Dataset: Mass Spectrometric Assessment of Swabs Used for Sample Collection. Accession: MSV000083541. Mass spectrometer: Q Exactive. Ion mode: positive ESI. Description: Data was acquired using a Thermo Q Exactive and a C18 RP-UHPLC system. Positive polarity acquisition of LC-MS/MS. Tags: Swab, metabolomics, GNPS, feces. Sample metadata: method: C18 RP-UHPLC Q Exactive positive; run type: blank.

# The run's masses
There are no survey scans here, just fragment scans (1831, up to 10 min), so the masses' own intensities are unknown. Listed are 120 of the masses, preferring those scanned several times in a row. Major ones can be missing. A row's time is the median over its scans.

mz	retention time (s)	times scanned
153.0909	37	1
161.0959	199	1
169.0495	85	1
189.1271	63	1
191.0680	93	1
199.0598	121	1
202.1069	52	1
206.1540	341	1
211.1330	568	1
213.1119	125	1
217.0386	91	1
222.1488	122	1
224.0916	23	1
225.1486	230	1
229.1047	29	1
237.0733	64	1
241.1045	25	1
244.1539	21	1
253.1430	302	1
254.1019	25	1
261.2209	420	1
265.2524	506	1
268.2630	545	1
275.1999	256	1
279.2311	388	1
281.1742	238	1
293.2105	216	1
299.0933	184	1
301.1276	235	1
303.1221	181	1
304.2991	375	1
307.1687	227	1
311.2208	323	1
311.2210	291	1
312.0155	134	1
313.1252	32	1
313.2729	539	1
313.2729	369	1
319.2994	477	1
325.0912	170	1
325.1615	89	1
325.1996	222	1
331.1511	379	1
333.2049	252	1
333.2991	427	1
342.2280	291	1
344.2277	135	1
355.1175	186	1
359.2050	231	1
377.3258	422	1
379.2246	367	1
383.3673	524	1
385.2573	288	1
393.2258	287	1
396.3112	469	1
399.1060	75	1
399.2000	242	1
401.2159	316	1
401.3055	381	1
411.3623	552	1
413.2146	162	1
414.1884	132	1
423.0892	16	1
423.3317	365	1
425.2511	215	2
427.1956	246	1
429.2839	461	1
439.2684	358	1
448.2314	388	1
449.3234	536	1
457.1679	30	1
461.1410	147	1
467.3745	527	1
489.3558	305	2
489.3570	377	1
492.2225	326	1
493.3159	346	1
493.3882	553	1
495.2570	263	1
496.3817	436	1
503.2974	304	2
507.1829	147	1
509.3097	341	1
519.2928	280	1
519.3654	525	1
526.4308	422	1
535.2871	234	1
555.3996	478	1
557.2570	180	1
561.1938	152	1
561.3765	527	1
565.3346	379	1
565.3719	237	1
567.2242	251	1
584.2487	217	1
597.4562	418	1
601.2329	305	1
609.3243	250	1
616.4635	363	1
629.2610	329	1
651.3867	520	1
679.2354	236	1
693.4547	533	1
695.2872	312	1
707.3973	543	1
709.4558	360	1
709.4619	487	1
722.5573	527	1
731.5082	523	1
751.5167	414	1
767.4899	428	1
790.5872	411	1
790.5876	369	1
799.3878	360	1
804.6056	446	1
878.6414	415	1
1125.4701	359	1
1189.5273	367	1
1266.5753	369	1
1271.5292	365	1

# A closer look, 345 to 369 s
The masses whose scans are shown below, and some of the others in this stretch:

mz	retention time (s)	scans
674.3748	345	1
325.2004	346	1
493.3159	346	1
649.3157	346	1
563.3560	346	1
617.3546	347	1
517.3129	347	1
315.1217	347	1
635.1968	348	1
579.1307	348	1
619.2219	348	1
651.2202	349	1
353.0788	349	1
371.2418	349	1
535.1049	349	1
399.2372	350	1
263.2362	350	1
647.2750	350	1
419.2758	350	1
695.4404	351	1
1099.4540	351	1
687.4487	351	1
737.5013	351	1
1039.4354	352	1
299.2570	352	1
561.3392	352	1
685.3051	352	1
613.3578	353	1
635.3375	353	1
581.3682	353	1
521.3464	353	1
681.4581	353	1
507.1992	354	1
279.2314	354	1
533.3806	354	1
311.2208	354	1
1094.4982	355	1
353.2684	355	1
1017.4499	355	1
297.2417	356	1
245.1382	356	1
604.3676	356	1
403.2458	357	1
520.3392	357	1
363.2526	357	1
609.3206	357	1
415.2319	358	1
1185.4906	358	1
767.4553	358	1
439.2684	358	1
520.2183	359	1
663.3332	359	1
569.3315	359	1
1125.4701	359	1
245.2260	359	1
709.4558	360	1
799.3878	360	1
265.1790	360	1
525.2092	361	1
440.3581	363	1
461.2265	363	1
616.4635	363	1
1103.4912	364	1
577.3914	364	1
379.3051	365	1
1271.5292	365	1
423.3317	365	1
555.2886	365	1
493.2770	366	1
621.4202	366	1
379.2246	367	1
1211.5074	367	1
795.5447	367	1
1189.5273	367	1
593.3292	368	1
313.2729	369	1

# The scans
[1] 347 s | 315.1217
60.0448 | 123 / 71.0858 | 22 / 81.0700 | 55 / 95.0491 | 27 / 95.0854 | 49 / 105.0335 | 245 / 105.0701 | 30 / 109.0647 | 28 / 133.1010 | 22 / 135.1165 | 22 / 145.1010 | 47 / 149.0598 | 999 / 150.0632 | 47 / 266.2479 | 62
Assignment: [M+H]+ of C18H18O5; best candidate, uncertain: Diethylene glycol dibenzoate, O=C(OCCOCCOC(=O)c1ccccc1)c1ccccc1.
Annotated peaks:
  81.0700 C6H9+
  95.0854 C7H11+
  105.0335 C7H5O+
  145.1010 C11H13+
  149.0598 C9H9O2+
Possible structures for C18H18O5 [M+H]+ (probability):
  Diethylene glycol dibenzoate, O=C(OCCOCCOC(=O)c1ccccc1)c1ccccc1: 56%
  none of these: 44%

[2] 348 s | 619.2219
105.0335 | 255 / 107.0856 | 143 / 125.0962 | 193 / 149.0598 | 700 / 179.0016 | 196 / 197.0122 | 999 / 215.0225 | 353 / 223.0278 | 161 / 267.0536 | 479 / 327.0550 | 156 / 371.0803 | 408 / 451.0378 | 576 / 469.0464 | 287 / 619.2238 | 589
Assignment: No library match. Formula: undetermined. Low-mass fragments fit 107.0856 C8H11+.

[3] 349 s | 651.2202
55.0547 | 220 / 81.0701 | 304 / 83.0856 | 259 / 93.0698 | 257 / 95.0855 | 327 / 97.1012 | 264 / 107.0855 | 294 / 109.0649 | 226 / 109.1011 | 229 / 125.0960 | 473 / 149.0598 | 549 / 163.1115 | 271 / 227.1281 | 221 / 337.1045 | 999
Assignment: Comes out with scan 1, and together they fit one molecule, C18H18O5, as [M+H]+ there and [2M+Na]+ here. Without that clue: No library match. Candidate ion formulas, none certain: C31H40O13P+, score 0.16. Low-mass fragments fit 109.1011 C8H13+, 109.0649 C7H9O+, 107.0855 C8H11+, 97.1012 C7H13+, 95.0855 C7H11+, 93.0698 C7H9+, 83.0856 C6H11+, 81.0701 C6H9+, 55.0547 C4H7+.

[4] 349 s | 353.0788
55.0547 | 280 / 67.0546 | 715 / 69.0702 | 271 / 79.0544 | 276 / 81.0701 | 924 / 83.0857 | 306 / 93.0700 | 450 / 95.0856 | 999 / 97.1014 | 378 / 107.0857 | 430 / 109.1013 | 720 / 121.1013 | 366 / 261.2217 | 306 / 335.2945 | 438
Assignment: Appears at about the same time as scan 1, and the two masses fit one molecule, C18H18O5, as [M+H]+ there and [M+K]+ here. So this ion is probably C18H18KO5+.
Annotated peaks:
  55.0547 C4H7+
  67.0546 C5H7+
  69.0702 C5H9+
  79.0544 C6H7+
  81.0701 C6H9+
  83.0857 C6H11+
  93.0700 C7H9+
  95.0856 C7H11+
  97.1014 C7H13+
  107.0857 C8H11+
  109.1013 C8H13+

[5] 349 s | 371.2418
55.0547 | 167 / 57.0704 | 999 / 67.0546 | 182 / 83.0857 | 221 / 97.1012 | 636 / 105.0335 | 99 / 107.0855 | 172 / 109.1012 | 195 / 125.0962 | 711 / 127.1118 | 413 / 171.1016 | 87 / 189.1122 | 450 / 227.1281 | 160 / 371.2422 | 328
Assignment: Best ion formula, uncertain: C20H35O6+.
Annotated peaks:
  55.0547 C4H7+
  57.0704 C4H9+
  67.0546 C5H7+
  83.0857 C6H11+
  97.1012 C7H13+
  105.0335 C7H5O+
  107.0855 C8H11+
  109.1012 C8H13+
  127.1118 C8H15O+
  171.1016 C9H15O3+
  189.1122 C9H17O4+
  227.1281 C12H19O4+
  371.2422 C20H35O6+ precursor

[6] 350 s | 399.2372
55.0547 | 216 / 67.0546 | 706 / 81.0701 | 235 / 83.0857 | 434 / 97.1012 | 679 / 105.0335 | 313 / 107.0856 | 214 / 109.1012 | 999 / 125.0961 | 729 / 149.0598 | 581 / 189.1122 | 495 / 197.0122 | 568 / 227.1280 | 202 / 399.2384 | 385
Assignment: Best ion formula, uncertain: C21H35O7+. This scan alone may not settle the call.
Annotated peaks:
  55.0547 C4H7+
  67.0546 C5H7+
  81.0701 C6H9+
  83.0857 C6H11+
  97.1012 C7H13+
  105.0335 C7H5O+
  107.0856 C8H11+
  109.1012 C8H13+
  149.0598 C9H9O2+
  189.1122 C9H17O4+
  227.1280 C12H19O4+
  399.2384 C21H35O7+ precursor

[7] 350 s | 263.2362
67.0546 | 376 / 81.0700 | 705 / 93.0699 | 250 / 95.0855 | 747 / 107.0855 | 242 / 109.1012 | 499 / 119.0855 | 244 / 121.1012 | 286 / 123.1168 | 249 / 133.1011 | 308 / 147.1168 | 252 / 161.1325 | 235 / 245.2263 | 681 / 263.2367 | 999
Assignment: The ion is C18H31O+. Likely class: Fatty Acyls.
Annotated peaks:
  67.0546 C5H7+
  81.0700 C6H9+
  93.0699 C7H9+
  95.0855 C7H11+
  107.0855 C8H11+
  109.1012 C8H13+
  119.0855 C9H11+
  123.1168 C9H15+
  147.1168 C11H15+
  161.1325 C12H17+
  245.2263 C18H29+
  263.2367 C18H31O+ precursor

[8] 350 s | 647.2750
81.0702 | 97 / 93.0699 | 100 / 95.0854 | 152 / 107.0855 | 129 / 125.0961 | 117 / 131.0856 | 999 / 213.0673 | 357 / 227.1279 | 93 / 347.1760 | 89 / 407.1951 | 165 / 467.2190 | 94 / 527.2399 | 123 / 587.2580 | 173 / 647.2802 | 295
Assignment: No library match. Formula: undetermined. Low-mass fragments fit 131.0856 C10H11+, 107.0855 C8H11+, 95.0854 C7H11+, 93.0699 C7H9+, 81.0702 C6H9+.

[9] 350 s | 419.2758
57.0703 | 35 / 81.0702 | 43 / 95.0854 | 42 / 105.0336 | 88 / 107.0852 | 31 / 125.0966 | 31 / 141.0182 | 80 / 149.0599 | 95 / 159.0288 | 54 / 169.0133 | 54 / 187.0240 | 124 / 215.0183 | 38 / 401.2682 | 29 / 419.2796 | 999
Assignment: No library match. Formula: undetermined. Low-mass fragments fit 107.0852 C8H11+, 95.0854 C7H11+, 81.0702 C6H9+, 57.0703 C4H9+.

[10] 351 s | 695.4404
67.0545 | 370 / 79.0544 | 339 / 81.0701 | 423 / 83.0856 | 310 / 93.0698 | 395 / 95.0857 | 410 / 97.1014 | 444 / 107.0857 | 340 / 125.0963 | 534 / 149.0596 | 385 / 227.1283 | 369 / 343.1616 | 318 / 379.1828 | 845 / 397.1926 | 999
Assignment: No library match. Formula: undetermined. Low-mass fragments fit 107.0857 C8H11+, 97.1014 C7H13+, 95.0857 C7H11+, 93.0698 C7H9+, 83.0856 C6H11+, 81.0701 C6H9+, 79.0544 C6H7+, 67.0545 C5H7+.

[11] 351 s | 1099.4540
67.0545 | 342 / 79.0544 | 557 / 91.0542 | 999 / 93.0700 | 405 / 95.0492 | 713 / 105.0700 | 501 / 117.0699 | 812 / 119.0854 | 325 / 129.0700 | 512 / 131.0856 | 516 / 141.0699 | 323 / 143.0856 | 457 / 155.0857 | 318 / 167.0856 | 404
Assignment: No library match. Formula: undetermined. Low-mass fragments fit 155.0857 C12H11+, 143.0856 C11H11+, 141.0699 C11H9+, 131.0856 C10H11+, 129.0700 C10H9+, 119.0854 C9H11+, 117.0699 C9H9+, 105.0700 C8H9+, 95.0492 C6H7O+, 93.0700 C7H9+, 91.0542 C7H7+, 79.0544 C6H7+, 67.0545 C5H7+.

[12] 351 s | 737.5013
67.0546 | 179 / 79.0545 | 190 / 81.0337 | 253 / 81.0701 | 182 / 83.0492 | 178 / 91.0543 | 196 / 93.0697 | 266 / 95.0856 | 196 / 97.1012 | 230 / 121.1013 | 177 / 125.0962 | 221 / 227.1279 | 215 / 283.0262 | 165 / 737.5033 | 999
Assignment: [M+Na]+ of C36H74O13, probably PPG (12), CC(O)COC(C)COC(C)COC(C)COC(C)COC(C)COC(C)COC(C)COC(C)COC(C)COC(C)COC(C)CO. Likely class: Organooxygen compounds. This ion alone may not settle the call.
Annotated peaks:
  67.0546 C5H7+
  79.0545 C6H7+
  81.0337 C5H5O+
  81.0701 C6H9+
  83.0492 C5H7O+
  91.0543 C7H7+
  93.0697 C7H9+
  95.0856 C7H11+
  97.1012 C7H13+
  227.1279 C12H19O4+
  283.0262 C6H12NaO11+
  737.5033 C36H74NaO13+ precursor

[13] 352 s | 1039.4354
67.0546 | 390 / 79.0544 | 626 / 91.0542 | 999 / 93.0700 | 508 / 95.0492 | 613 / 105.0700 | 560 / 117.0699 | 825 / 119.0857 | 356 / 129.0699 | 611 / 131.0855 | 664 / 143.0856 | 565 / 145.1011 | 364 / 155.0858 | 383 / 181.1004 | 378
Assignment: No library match. Formula: undetermined. Low-mass fragments fit 155.0858 C12H11+, 145.1011 C11H13+, 143.0856 C11H11+, 131.0855 C10H11+, 129.0699 C10H9+, 119.0857 C9H11+, 117.0699 C9H9+, 105.0700 C8H9+, 95.0492 C6H7O+, 93.0700 C7H9+, 91.0542 C7H7+, 79.0544 C6H7+, 67.0546 C5H7+.

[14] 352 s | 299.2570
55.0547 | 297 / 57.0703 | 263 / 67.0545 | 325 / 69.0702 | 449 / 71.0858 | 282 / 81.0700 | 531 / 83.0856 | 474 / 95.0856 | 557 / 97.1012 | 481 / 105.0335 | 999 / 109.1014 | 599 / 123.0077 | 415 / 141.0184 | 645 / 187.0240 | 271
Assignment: Best ion formula, uncertain: C18H35O3+.
Annotated peaks:
  55.0547 C4H7+
  57.0703 C4H9+
  67.0545 C5H7+
  69.0702 C5H9+
  71.0858 C5H11+
  81.0700 C6H9+
  83.0856 C6H11+
  95.0856 C7H11+
  97.1012 C7H13+
  109.1014 C8H13+

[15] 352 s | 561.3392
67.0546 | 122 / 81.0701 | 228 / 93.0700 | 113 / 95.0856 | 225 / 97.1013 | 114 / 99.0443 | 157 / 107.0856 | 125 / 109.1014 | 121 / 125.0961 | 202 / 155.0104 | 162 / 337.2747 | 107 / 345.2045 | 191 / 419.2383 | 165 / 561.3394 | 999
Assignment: Best ion formula, uncertain: C30H50NaO8+. The call may need more than this one scan.
Annotated peaks:
  67.0546 C5H7+
  81.0701 C6H9+
  93.0700 C7H9+
  95.0856 C7H11+
  97.1013 C7H13+
  99.0443 C5H7O2+
  107.0856 C8H11+
  109.1014 C8H13+
  337.2747 C21H37O3+
  345.2045 C19H30NaO4+
  561.3394 C30H50NaO8+ precursor

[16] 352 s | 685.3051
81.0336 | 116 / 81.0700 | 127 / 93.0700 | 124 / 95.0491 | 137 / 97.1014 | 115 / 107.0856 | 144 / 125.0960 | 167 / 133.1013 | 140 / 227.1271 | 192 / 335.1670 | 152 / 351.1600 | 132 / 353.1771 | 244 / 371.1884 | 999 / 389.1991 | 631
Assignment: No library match. Formula: undetermined. Low-mass fragments fit 107.0856 C8H11+, 97.1014 C7H13+, 95.0491 C6H7O+, 93.0700 C7H9+, 81.0700 C6H9+, 81.0336 C5H5O+.

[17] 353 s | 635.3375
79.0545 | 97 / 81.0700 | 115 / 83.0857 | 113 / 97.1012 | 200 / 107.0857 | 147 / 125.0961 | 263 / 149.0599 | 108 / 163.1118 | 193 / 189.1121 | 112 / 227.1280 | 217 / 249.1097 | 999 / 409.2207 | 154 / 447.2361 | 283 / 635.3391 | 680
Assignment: Ion C32H52NaO11+, likely [M+Na]+ of C32H52O11; structure open. This ion alone may not settle the call.
Annotated peaks:
  79.0545 C6H7+
  81.0700 C6H9+
  83.0857 C6H11+
  97.1012 C7H13+
  107.0857 C8H11+
  149.0599 C9H9O2+
  163.1118 C11H15O+
  189.1121 C9H17O4+
  227.1280 C12H19O4+
  249.1097 C12H18NaO4+
  635.3391 C32H52NaO11+ precursor

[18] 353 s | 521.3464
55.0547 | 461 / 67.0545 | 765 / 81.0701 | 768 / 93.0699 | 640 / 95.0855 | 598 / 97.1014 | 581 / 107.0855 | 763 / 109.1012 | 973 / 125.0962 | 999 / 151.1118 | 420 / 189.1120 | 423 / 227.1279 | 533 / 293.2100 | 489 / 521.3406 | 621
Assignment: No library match. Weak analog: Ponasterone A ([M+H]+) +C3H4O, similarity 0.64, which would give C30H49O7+. Candidate ion formulas, none certain: C30H49O7+, score 0.87. If right, neutral C30H48O7, [M+H]+. Assuming C30H49O7+: fragment formulas: 293.2100 C18H29O3+, 227.1279 C12H19O4+, 189.1120 C9H17O4+, 151.1118 C10H15O+, 109.1012 C8H13+, 107.0855 C8H11+, 97.1014 C7H13+, 95.0855 C7H11+, 93.0699 C7H9+, 81.0701 C6H9+, 67.0545 C5H7+, 55.0547 C4H7+.

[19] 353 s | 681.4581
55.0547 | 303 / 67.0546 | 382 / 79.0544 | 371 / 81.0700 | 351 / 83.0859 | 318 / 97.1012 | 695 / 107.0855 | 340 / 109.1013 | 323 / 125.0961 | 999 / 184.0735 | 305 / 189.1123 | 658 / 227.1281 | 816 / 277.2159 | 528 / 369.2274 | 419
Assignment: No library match. Candidate ion formulas, none certain: C38H65O10+, score 0.40. Low-mass fragments fit 109.1013 C8H13+, 107.0855 C8H11+, 97.1012 C7H13+, 83.0859 C6H11+, 81.0700 C6H9+, 79.0544 C6H7+, 67.0546 C5H7+, 55.0547 C4H7+.

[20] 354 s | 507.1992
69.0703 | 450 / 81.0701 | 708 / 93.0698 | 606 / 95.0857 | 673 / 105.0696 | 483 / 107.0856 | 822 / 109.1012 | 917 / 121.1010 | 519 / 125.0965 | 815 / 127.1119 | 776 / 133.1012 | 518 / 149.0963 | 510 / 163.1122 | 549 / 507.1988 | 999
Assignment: Best ion formula, uncertain: C27H32NaO8+. This ion alone may not settle the call.
Annotated peaks:
  69.0703 C5H9+
  81.0701 C6H9+
  93.0698 C7H9+
  95.0857 C7H11+
  105.0696 C8H9+
  107.0856 C8H11+
  109.1012 C8H13+
  127.1119 C8H15O+
  149.0963 C10H13O+
  163.1122 C11H15O+
  507.1988 C27H32NaO8+ precursor

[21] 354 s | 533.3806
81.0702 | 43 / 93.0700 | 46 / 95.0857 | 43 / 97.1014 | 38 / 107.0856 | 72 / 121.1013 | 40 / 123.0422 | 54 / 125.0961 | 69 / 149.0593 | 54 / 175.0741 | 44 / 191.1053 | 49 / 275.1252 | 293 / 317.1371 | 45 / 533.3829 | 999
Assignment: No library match. Formula: undetermined. Low-mass fragments fit 107.0856 C8H11+, 97.1014 C7H13+, 95.0857 C7H11+, 93.0700 C7H9+, 81.0702 C6H9+.

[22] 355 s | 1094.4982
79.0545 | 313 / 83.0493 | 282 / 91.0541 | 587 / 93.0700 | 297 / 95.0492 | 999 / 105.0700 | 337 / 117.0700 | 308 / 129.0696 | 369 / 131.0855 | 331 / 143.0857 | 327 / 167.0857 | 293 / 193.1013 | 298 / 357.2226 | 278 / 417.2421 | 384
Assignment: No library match. Formula: undetermined. Low-mass fragments fit 143.0857 C11H11+, 131.0855 C10H11+, 129.0696 C10H9+, 117.0700 C9H9+, 105.0700 C8H9+, 95.0492 C6H7O+, 93.0700 C7H9+, 91.0541 C7H7+, 83.0493 C5H7O+, 79.0545 C6H7+.

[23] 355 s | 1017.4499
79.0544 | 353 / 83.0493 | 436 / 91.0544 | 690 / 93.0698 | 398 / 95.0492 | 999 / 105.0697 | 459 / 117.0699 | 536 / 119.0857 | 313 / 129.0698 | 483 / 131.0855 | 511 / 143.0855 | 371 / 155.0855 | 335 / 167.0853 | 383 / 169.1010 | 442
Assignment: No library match. Formula: undetermined. Low-mass fragments fit 169.1010 C13H13+, 155.0855 C12H11+, 143.0855 C11H11+, 131.0855 C10H11+, 129.0698 C10H9+, 119.0857 C9H11+, 117.0699 C9H9+, 105.0697 C8H9+, 95.0492 C6H7O+, 93.0698 C7H9+, 91.0544 C7H7+, 83.0493 C5H7O+, 79.0544 C6H7+.

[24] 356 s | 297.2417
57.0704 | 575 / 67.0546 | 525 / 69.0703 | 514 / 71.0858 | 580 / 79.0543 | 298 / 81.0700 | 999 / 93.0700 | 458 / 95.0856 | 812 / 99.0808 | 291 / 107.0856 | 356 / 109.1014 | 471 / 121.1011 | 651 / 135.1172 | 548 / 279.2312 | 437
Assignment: Tentatively the lipid FA 18:1;O2 (C18H34O4, [M+H-H2O]+).
Annotated peaks:
  57.0704 C4H9+
  67.0546 C5H7+
  69.0703 C5H9+
  71.0858 C5H11+
  79.0543 C6H7+
  81.0700 C6H9+
  93.0700 C7H9+
  95.0856 C7H11+
  99.0808 C6H11O+
  107.0856 C8H11+
  109.1014 C8H13+
  135.1172 C10H15+
  279.2312 C18H31O2+

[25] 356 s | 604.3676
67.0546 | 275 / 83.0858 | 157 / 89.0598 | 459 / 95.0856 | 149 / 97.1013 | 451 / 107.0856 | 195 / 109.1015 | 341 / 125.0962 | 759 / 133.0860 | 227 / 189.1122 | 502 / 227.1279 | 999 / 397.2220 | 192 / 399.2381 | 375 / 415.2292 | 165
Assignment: Best ion formula, uncertain: C30H54NO11+.
Annotated peaks:
  67.0546 C5H7+
  83.0858 C6H11+
  89.0598 C4H9O2+
  95.0856 C7H11+
  97.1013 C7H13+
  107.0856 C8H11+
  109.1015 C8H13+
  189.1122 C9H17O4+
  227.1279 C12H19O4+
  397.2220 C21H33O7+
  399.2381 C21H35O7+

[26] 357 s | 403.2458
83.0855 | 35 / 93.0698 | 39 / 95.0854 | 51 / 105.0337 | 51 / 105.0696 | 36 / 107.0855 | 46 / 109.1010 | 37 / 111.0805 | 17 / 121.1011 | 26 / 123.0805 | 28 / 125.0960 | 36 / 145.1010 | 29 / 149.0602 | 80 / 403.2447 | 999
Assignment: Tentatively CC(=O)OC1C(O)C(C)=C(CCC(C)CC(=O)O)C2(C)CCCC(C)(C)C12 or a related isomer (C22H36O5, [M+Na]+). Likely class: Prenol lipids.
Annotated peaks:
  83.0855 C6H11+
  93.0698 C7H9+
  95.0854 C7H11+
  105.0337 C7H5O+
  105.0696 C8H9+
  107.0855 C8H11+
  109.1010 C8H13+
  111.0805 C7H11O+
  145.1010 C11H13+
  149.0602 C9H9O2+
  403.2447 C22H36NaO5+ precursor
Possible structures for C22H36O5 [M+Na]+ (probability):
  CC(=O)OC1C(O)C(C)=C(CCC(C)CC(=O)O)C2(C)CCCC(C)(C)C12: 43%
  none of these: 57%

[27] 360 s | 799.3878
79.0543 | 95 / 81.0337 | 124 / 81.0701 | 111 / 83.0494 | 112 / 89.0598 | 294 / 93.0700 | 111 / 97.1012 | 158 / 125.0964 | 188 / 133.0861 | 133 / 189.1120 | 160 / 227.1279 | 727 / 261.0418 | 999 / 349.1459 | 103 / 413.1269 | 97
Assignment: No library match. Formula: undetermined. Low-mass fragments fit 97.1012 C7H13+, 93.0700 C7H9+, 89.0598 C4H9O2+, 83.0494 C5H7O+, 81.0701 C6H9+, 81.0337 C5H5O+, 79.0543 C6H7+.

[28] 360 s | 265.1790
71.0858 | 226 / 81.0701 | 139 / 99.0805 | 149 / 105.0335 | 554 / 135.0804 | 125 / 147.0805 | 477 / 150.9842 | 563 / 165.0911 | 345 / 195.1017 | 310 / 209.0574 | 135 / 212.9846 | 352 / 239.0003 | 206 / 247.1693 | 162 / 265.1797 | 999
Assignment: Best ion formula, uncertain: C16H25O3+.
Annotated peaks:
  71.0858 C5H11+
  81.0701 C6H9+
  99.0805 C6H11O+
  105.0335 C7H5O+
  135.0804 C9H11O+
  147.0805 C10H11O+
  165.0911 C10H13O2+
  195.1017 C11H15O3+
  247.1693 C16H23O2+
  265.1797 C16H25O3+ precursor

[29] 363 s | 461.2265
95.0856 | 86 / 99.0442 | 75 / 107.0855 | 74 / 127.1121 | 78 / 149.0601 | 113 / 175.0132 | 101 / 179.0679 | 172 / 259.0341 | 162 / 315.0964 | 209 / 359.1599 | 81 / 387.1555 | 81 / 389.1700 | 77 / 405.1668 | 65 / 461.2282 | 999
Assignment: Best ion formula, uncertain: C20H39NaO8P+. This ion alone may not settle the call.
Annotated peaks:
  95.0856 C7H11+
  99.0442 C5H7O2+
  107.0855 C8H11+
  127.1121 C8H15O+
  149.0601 C9H9O2+
  175.0132 C4H9NaO4P+
  179.0679 C8H12NaO3+
  259.0341 C8H13NaO6P+
  315.0964 C12H21NaO6P+
  359.1599 C15H29NaO6P+
  387.1555 C16H29NaO7P+
  389.1700 C16H31NaO7P+
  405.1668 C16H31NaO8P+
  461.2282 C20H39NaO8P+ precursor

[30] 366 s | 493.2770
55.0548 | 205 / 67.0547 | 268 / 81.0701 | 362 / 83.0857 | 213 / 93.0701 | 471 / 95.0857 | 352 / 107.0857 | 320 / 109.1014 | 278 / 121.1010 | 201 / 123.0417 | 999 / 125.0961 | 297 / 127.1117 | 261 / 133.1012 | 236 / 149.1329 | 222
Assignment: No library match. Candidate ion formulas, none certain: C25H42NaO8+, score 0.26. Low-mass fragments fit 149.1329 C11H17+, 127.1117 C8H15O+, 109.1014 C8H13+, 107.0857 C8H11+, 95.0857 C7H11+, 93.0701 C7H9+, 83.0857 C6H11+, 81.0701 C6H9+, 67.0547 C5H7+, 55.0548 C4H7+.

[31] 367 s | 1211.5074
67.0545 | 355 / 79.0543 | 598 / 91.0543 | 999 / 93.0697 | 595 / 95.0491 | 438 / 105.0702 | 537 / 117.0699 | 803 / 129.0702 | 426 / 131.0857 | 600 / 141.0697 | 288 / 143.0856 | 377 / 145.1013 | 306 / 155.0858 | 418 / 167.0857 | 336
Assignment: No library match. Formula: undetermined. Low-mass fragments fit 155.0858 C12H11+, 145.1013 C11H13+, 143.0856 C11H11+, 141.0697 C11H9+, 131.0857 C10H11+, 129.0702 C10H9+, 117.0699 C9H9+, 105.0702 C8H9+, 95.0491 C6H7O+, 93.0697 C7H9+, 91.0543 C7H7+, 79.0543 C6H7+, 67.0545 C5H7+.

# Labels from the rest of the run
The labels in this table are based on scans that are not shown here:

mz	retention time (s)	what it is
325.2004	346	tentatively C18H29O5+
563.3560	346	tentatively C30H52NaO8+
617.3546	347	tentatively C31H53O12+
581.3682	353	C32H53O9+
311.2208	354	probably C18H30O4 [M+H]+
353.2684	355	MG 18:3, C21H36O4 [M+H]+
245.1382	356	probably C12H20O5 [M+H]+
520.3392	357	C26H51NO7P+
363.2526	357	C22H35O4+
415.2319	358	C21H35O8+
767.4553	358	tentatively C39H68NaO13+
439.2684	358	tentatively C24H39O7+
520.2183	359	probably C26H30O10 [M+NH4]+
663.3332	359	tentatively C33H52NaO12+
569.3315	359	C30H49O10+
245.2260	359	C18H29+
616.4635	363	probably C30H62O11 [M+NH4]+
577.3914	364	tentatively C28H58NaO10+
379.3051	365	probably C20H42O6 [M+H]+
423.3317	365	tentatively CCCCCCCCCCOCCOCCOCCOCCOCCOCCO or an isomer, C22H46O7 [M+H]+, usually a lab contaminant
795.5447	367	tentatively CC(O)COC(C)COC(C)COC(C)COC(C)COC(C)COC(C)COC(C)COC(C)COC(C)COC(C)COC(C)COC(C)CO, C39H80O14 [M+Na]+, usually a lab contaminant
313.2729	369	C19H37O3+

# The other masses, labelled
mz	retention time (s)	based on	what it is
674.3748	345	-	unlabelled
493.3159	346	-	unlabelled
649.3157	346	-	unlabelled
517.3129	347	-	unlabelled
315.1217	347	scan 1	tentatively Diethylene glycol dibenzoate, C18H18O5 [M+H]+, usually a lab contaminant
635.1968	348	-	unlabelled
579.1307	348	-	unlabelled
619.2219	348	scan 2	unlabelled
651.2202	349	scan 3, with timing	probably [2M+Na]+ of the molecule that gives 315.1217 (tentatively Diethylene glycol dibenzoate), usually a lab contaminant
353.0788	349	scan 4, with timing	probably [M+K]+ of the molecule that gives 315.1217 (tentatively Diethylene glycol dibenzoate), usually a lab contaminant
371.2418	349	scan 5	tentatively C20H35O6+
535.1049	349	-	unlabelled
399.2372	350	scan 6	tentatively C21H35O7+
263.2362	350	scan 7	C18H31O+
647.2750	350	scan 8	unlabelled
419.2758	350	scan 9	unlabelled
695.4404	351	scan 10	unlabelled
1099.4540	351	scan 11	unlabelled
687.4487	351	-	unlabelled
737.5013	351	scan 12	likely PPG (12), C36H74O13 [M+Na]+, usually a lab contaminant
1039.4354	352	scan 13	unlabelled
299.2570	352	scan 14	tentatively C18H35O3+
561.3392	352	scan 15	tentatively C30H50NaO8+
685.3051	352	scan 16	unlabelled
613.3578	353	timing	probably [M+H]+ of the molecule that gives 635.3375 (C32H52O11)
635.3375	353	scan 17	probably C32H52O11 [M+Na]+
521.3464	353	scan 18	unlabelled
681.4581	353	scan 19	unlabelled
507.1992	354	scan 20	tentatively C27H32NaO8+
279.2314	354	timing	probably [M+H-2H2O]+ of the molecule that gives 297.2417 (tentatively FA 18:1;O2)
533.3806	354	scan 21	unlabelled
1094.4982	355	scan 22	unlabelled
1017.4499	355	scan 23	unlabelled
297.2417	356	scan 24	tentatively FA 18:1;O2, C18H34O4 [M+H-H2O]+
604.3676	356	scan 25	tentatively C30H54NO11+
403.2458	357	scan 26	tentatively CC(=O)OC1C(O)C(C)=C(CCC(C)CC(=O)O)C2(C)CCCC(C)(C)C12 or an isomer, C22H36O5 [M+Na]+
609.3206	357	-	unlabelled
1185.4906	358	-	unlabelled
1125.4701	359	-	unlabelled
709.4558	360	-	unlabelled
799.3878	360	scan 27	unlabelled
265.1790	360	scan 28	tentatively C16H25O3+
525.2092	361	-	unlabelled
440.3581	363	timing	probably [M+NH4]+ of the molecule that gives 423.3317 (tentatively CCCCCCCCCCOCCOCCOCCOCCOCCOCCO or an isomer), usually a lab contaminant
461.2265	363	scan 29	tentatively C20H39NaO8P+
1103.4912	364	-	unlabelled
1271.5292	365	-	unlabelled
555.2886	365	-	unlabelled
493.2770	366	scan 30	unlabelled
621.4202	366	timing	probably [M+Na]+ of the molecule that gives 616.4635 (C30H62O11)
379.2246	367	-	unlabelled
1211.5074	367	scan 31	unlabelled
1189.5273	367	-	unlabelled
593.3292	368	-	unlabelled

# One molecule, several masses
- At 347 s, 3 masses probably come from one molecule, tentatively Diethylene glycol dibenzoate (C18H18O5), usually a lab contaminant: 315.1217 [M+H]+, 353.0788 [M+K]+ and 651.2202 [2M+Na]+.
- At 353 s, 2 masses probably come from one molecule, C32H52O11: 635.3375 [M+Na]+ and 613.3578 [M+H]+.
- At 356 s, 2 masses probably come from one molecule, tentatively FA 18:1;O2 (C18H34O4): 297.2417 [M+H-H2O]+ and 279.2314 [M+H-2H2O]+.
- At 363 s, 2 masses probably come from one molecule, C30H62O11: 616.4635 [M+NH4]+ and 621.4202 [M+Na]+.
- At 365 s, 2 masses probably come from one molecule, tentatively CCCCCCCCCCOCCOCCOCCOCCOCCOCCO or an isomer (C22H46O7), usually a lab contaminant: 423.3317 [M+H]+ and 440.3581 [M+NH4]+.